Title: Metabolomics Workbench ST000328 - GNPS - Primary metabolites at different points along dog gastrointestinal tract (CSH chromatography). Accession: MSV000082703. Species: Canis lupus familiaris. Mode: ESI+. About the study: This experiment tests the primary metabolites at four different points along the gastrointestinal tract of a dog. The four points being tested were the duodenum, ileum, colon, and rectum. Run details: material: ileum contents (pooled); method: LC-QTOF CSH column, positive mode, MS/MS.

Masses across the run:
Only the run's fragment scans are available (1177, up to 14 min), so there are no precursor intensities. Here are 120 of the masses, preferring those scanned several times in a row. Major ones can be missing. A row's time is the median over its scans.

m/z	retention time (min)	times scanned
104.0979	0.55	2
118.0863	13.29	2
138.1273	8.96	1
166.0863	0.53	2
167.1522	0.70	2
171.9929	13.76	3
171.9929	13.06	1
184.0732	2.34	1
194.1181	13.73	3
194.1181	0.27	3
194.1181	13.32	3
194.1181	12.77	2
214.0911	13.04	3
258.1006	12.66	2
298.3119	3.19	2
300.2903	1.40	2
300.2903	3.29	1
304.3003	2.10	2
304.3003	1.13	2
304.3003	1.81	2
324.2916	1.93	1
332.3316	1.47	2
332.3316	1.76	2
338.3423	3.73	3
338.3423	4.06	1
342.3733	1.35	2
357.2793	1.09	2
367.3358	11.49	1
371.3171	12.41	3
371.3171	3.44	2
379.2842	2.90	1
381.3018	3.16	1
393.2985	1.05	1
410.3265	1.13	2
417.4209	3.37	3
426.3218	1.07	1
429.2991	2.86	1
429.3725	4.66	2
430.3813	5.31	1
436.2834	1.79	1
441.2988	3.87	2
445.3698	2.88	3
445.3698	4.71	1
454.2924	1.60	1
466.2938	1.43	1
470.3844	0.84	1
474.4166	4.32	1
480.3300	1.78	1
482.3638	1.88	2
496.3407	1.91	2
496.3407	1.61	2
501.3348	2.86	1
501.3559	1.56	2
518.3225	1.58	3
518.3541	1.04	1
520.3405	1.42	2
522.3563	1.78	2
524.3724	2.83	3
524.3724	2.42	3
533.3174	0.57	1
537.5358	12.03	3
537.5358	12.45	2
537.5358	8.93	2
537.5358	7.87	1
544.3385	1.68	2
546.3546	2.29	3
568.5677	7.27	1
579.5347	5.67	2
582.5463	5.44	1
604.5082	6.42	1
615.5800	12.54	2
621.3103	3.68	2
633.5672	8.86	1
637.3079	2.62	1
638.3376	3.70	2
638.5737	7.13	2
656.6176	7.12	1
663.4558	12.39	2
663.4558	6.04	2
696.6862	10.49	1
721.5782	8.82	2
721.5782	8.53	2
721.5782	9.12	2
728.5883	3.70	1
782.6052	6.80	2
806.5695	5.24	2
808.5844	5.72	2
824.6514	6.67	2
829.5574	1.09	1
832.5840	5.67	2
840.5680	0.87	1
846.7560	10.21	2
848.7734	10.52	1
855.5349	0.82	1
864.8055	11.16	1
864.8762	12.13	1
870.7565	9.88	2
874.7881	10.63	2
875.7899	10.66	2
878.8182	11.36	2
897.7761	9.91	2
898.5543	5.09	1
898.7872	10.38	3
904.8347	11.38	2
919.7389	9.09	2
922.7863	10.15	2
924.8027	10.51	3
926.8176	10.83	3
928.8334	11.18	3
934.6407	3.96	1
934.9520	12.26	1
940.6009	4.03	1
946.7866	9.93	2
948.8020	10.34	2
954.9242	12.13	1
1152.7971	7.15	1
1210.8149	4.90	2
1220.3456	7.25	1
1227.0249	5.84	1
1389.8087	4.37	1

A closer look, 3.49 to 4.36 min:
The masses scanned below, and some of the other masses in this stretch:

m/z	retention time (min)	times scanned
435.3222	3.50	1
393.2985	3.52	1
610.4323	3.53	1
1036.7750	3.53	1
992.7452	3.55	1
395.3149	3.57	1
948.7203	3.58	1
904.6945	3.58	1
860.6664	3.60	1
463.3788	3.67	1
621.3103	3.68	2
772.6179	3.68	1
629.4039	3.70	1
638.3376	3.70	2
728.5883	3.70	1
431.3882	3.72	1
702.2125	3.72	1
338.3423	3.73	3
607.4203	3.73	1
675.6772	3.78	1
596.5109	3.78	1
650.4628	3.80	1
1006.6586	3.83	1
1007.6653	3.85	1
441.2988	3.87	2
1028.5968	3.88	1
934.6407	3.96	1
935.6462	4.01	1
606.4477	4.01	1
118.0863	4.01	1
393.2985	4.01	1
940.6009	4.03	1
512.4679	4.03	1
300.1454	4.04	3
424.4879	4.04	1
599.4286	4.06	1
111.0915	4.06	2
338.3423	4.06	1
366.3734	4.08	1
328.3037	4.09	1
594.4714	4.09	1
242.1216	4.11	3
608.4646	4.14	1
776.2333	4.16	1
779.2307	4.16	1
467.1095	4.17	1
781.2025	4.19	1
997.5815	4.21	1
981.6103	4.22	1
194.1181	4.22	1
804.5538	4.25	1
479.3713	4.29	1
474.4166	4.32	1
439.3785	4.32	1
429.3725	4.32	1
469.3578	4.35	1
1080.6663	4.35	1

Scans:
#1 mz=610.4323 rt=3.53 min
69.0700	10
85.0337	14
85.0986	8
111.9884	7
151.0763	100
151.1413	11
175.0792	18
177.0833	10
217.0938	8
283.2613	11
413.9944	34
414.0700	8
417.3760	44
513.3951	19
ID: Best ion formula, uncertain: C34H60NO8+.

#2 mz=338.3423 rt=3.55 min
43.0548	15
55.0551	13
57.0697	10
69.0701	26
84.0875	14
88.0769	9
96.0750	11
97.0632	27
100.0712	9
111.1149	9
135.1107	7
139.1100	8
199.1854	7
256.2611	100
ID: Best ion formula, uncertain: C22H44NO+. A better scan would help confirm this.

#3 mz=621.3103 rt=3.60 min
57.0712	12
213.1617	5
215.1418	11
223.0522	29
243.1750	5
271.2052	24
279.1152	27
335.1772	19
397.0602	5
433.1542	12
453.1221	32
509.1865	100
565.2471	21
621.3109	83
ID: Ion C33H51O7P2+, likely [M+H]+ of C33H50O7P2; structure open. Class: Benzene and substituted derivatives.
Peak assignments:
- 621.3109 C33H51O7P2+ (precursor)
- 565.2471 C29H43O7P2+ (C4H8 lost)
- 453.1221 C21H27O7P2+ (C12H24 lost)
- 433.1542 C19H31O7P2+ (C14H20 lost)
- 397.0602 C17H19O7P2+
- 279.1152 C22H15+
- 271.2052 C19H27O+
- 215.1418 C15H19O+

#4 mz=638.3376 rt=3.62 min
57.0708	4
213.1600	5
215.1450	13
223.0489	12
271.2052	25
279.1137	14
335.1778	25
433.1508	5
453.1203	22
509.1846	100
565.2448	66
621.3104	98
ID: Comes out with scan 3, and the two masses fit one molecule, C33H50O7P2, as [M+H]+ there and [M+NH4]+ here. The ion is then C33H54NO7P2+.
Peak assignments:
- 621.3104 C33H51O7P2+ (NH3 lost)
- 565.2448 C29H43O7P2+ (C4H11N lost)
- 509.1846 C25H35O7P2+ (C8H19N lost)
- 453.1203 C21H27O7P2+ (C12H27N lost)
- 433.1508 C19H31O7P2+
- 335.1778 C26H23+
- 279.1137 C15H20O3P+
- 271.2052 C19H27O+
- 223.0489 C4H17O6P2+
Ranked candidates for C33H50O7P2 [M+NH4]+:
- CC(C)(C)c1ccc(OP2OCC3(CO2)COP(=O)(Oc2ccc(C(C)(C)C)cc2C(C)(C)C)OC3)c(C(C)(C)C)c1, p=39%
- none of these, p=61%

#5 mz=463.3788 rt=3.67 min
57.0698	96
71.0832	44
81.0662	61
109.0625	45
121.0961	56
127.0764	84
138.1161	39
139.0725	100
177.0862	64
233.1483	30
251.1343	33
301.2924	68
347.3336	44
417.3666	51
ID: Fragments with one fitting formula: 121.0961 C4H13N2O2+, 57.0698 C4H9+. No confident formula. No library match.

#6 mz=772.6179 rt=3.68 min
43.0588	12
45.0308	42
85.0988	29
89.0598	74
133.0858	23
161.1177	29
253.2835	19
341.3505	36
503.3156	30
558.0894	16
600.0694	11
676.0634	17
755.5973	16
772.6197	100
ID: Fragments with one fitting formula: 133.0858 C6H13O3+, 89.0598 C4H9O2+. No confident formula. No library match.

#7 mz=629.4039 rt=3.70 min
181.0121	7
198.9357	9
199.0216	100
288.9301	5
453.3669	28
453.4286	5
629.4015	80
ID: Composition C35H58NaO8+; not identified further. This ion alone may not settle the call.

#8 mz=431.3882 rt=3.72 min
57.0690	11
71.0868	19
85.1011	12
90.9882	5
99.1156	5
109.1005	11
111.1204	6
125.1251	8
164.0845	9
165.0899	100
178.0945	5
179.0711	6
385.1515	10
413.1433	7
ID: Fragments with one fitting formula: 109.1005 C8H13+, 85.1011 C6H13+, 57.0690 C4H9+. Formula candidates: C29H51O2+, score 0.46. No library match.

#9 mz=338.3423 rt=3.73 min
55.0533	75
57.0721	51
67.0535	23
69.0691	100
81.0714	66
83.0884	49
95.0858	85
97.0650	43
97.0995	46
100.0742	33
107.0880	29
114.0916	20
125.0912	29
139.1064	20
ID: Composition C22H44NO+; not identified further. A better scan would help confirm this.

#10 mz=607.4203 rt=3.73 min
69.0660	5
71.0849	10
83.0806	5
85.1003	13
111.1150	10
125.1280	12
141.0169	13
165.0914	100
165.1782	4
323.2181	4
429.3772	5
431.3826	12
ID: Best ion formula, uncertain: C35H59O8+. Class: Prenol lipids.
Peak assignments:
- 165.0914 C10H13O2+
- 141.0169 C6H5O4+
- 85.1003 C6H13+
- 71.0849 C5H11+

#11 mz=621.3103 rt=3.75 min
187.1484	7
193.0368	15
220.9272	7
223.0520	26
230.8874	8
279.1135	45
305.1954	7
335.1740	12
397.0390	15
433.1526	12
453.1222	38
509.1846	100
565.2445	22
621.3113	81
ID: Ion C33H51O7P2+, likely [M+H]+ of C33H50O7P2; structure open. A better scan would help confirm this.
Peak assignments:
- 621.3113 C33H51O7P2+ (precursor)
- 565.2445 C29H43O7P2+ (C4H8 lost)
- 509.1846 C25H35O7P2+ (C8H16 lost)
- 453.1222 C21H27O7P2+ (C12H24 lost)
- 433.1526 C19H31O7P2+ (C14H20 lost)
- 335.1740 C12H33O6P2+
- 279.1135 C15H20O3P+
- 223.0520 C11H12O3P+
- 187.1484 C14H19+
Ranked candidates for C33H50O7P2 [M+H]+:
- CC(C)(C)c1ccc(OP2OCC3(CO2)COP(=O)(Oc2ccc(C(C)(C)C)cc2C(C)(C)C)OC3)c(C(C)(C)C)c1, p=29%
- CC(C)(C)c1ccc(OP2(=O)OCC3(CO2)COP(=O)(c2ccc(C(C)(C)C)cc2C(C)(C)C)OC3)c(C(C)(C)C)c1 (in silico), p=3%
- none of these, p=68%

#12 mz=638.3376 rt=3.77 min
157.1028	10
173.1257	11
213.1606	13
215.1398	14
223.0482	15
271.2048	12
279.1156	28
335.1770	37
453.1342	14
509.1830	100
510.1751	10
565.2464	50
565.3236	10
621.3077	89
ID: Appears at about the same time as scan 3, and together they fit one molecule, C33H50O7P2, as [M+H]+ there and [M+NH4]+ here. The ion is then C33H54NO7P2+.
Peak assignments:
- 621.3077 C33H51O7P2+ (NH3 lost)
- 565.2464 C29H43O7P2+ (C4H11N lost)
- 509.1830 C25H35O7P2+ (C8H19N lost)
- 279.1156 C22H15+
- 271.2048 C19H27O+
- 223.0482 C4H17O6P2+
Ranked candidates for C33H50O7P2 [M+NH4]+:
- CC(C)(C)c1ccc(OP2OCC3(CO2)COP(=O)(Oc2ccc(C(C)(C)C)cc2C(C)(C)C)OC3)c(C(C)(C)C)c1, p=39%
- none of these, p=61%

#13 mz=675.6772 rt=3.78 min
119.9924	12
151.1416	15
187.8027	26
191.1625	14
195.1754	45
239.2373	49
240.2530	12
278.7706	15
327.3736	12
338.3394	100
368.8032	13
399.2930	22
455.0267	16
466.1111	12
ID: Best ion formula, uncertain: C44H87N2O2+.

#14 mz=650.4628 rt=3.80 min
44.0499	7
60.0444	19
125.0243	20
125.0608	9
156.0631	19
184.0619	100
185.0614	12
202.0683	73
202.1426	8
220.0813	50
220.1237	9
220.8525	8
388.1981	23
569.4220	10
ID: Fragments with one fitting formula: 60.0444 C2H6NO+, 44.0499 C2H6N+. No confident formula. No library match.

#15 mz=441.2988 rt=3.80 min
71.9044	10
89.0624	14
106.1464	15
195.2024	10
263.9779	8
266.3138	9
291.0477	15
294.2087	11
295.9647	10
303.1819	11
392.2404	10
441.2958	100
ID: Composition C26H42NaO4+; not identified further. This ion alone may not settle the call.

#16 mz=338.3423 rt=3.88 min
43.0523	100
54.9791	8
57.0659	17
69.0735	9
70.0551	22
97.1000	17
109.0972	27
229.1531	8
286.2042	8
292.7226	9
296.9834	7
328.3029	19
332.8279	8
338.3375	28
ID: Best ion formula, uncertain: C22H44NO+. Much of the strong signal is not assigned to this ion.

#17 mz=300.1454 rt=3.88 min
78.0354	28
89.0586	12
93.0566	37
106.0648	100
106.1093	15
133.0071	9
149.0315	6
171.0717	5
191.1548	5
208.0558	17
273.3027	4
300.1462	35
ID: Fragments with one fitting formula: 106.0648 C7H8N+. Formula candidates: C14H22NO6+, score 0.10. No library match.

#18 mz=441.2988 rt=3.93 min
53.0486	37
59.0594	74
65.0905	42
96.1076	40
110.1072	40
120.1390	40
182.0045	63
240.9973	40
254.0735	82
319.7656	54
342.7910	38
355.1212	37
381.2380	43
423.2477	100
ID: Best ion formula, uncertain: C26H42NaO4+. This ion alone may not settle the call. Much of the strong signal is not assigned to this ion.

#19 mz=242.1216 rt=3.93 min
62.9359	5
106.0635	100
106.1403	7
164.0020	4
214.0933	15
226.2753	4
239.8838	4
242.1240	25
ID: Best ion formula, uncertain: C12H20NO2S+. A better scan would help confirm this. Much of the strong signal is not assigned to this ion.

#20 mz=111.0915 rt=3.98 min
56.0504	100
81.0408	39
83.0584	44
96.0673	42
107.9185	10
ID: Best ion formula, uncertain: C6H11N2+.

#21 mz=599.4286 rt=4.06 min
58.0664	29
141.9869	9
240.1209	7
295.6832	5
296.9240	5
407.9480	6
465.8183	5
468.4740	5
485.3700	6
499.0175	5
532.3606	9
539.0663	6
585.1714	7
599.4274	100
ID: Best ion formula, uncertain: C35H60NaO6+. This ion alone may not settle the call.

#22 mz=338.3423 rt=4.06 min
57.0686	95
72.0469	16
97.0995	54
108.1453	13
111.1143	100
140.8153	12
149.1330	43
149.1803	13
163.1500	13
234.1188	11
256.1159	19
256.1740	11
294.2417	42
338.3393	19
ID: Best ion formula, uncertain: C22H44NO+. A better scan would help confirm this. Much of the strong signal is not assigned to this ion.

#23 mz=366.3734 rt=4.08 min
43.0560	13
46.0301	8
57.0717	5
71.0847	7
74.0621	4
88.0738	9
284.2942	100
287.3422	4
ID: Fragments with one fitting formula: 71.0847 C5H11+. Formula candidates: C24H48NO+, score 0.33. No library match.

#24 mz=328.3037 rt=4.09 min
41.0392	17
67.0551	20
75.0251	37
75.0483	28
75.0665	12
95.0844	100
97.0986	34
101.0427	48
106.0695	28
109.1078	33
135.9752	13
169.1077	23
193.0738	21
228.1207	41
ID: Fragments with one fitting formula: 95.0844 C7H11+. No confident formula. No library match.

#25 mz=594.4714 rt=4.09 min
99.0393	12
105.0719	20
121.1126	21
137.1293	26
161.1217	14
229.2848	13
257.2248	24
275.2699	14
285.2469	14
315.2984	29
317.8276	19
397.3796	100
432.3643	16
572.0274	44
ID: Best ion formula, uncertain: C35H64NO6+. A better scan would help confirm this. Much of the strong signal is not assigned to this ion.

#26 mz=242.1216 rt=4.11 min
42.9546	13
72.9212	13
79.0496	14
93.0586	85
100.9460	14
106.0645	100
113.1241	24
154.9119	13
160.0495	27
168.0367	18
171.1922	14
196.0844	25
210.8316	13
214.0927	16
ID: Ion C12H20NO2S+, likely [M+H]+ of C12H19NO2S; structure open. Much of the strong signal is not assigned to this ion.

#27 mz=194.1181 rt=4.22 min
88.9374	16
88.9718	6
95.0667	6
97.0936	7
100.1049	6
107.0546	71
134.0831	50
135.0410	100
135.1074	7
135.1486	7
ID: Best ion formula, uncertain: C11H16NO2+. Much of the strong signal is not assigned to this ion.

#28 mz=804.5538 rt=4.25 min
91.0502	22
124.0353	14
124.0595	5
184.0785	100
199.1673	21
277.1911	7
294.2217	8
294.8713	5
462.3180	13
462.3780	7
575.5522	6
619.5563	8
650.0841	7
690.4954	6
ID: Best ion formula, uncertain: C44H80NNaO8P+.

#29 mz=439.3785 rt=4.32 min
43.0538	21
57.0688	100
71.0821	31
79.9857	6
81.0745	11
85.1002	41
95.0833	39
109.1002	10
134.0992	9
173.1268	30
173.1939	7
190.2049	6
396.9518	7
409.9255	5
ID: Best ion formula, uncertain: C27H51O4+.
Peak assignments:
- 109.1002 C8H13+
- 85.1002 C6H13+
- 57.0688 C4H9+
- 43.0538 C3H7+

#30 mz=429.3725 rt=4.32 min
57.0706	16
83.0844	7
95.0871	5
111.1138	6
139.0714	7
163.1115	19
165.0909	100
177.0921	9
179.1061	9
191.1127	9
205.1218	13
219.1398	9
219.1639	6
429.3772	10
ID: Best ion formula, uncertain: C29H49O2+. A better scan would help confirm this.
Peak assignments:
- 205.1218 C13H17O2+
- 179.1061 C11H15O2+
- 165.0909 C10H13O2+
- 163.1115 C11H15O+
- 83.0844 C6H11+
- 57.0706 C4H9+

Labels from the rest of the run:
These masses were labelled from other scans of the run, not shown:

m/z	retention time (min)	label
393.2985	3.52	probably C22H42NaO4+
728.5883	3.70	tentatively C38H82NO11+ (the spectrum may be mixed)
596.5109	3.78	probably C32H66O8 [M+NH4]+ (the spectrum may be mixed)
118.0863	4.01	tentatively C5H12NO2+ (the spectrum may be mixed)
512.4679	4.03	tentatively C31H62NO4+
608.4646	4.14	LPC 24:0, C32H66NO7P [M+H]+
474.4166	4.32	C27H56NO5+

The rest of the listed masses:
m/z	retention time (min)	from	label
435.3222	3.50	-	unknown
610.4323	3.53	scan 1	tentatively C34H60NO8+
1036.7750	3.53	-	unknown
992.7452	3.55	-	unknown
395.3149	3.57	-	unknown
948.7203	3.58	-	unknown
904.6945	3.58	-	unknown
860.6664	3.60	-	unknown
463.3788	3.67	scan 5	unknown
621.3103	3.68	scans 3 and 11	probably C33H50O7P2 [M+H]+
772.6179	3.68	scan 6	unknown
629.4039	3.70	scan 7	probably C35H58NaO8+
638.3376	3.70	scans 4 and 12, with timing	probably [M+NH4]+ of the molecule that gives 621.3103 (C33H50O7P2)
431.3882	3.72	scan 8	unknown
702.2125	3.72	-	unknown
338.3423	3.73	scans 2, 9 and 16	tentatively C22H44NO+
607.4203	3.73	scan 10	tentatively C35H59O8+
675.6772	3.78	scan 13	tentatively C44H87N2O2+
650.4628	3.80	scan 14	unknown
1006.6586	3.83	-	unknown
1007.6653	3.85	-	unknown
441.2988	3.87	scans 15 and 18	probably C26H42NaO4+
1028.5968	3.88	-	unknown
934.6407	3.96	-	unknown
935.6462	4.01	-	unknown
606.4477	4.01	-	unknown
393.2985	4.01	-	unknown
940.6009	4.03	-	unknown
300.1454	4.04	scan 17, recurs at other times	unknown (perhaps background, or a peak's tail)
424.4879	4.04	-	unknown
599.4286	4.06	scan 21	tentatively C35H60NaO6+
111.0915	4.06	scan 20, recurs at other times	tentatively C6H11N2+ (perhaps background, or a peak's tail)
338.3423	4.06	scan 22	tentatively C22H44NO+ (the spectrum may be mixed)
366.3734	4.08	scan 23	unknown
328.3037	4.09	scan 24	unknown
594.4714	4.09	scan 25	tentatively C35H64NO6+ (the spectrum may be mixed)
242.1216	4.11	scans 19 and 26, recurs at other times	probably C12H19NO2S [M+H]+ (the spectrum may be mixed) (perhaps background, or a peak's tail)
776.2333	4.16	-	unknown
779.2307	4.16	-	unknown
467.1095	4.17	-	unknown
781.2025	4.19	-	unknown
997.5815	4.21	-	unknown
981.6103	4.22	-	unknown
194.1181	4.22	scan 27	tentatively C11H16NO2+ (the spectrum may be mixed)
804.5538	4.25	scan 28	tentatively C44H80NNaO8P+
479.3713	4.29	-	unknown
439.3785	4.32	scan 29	tentatively C27H51O4+
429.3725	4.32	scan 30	tentatively C29H49O2+
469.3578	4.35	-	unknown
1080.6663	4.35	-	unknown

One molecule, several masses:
- At 3.68 min, 2 masses probably come from one molecule, C33H50O7P2: 621.3103 [M+H]+ and 638.3376 [M+NH4]+.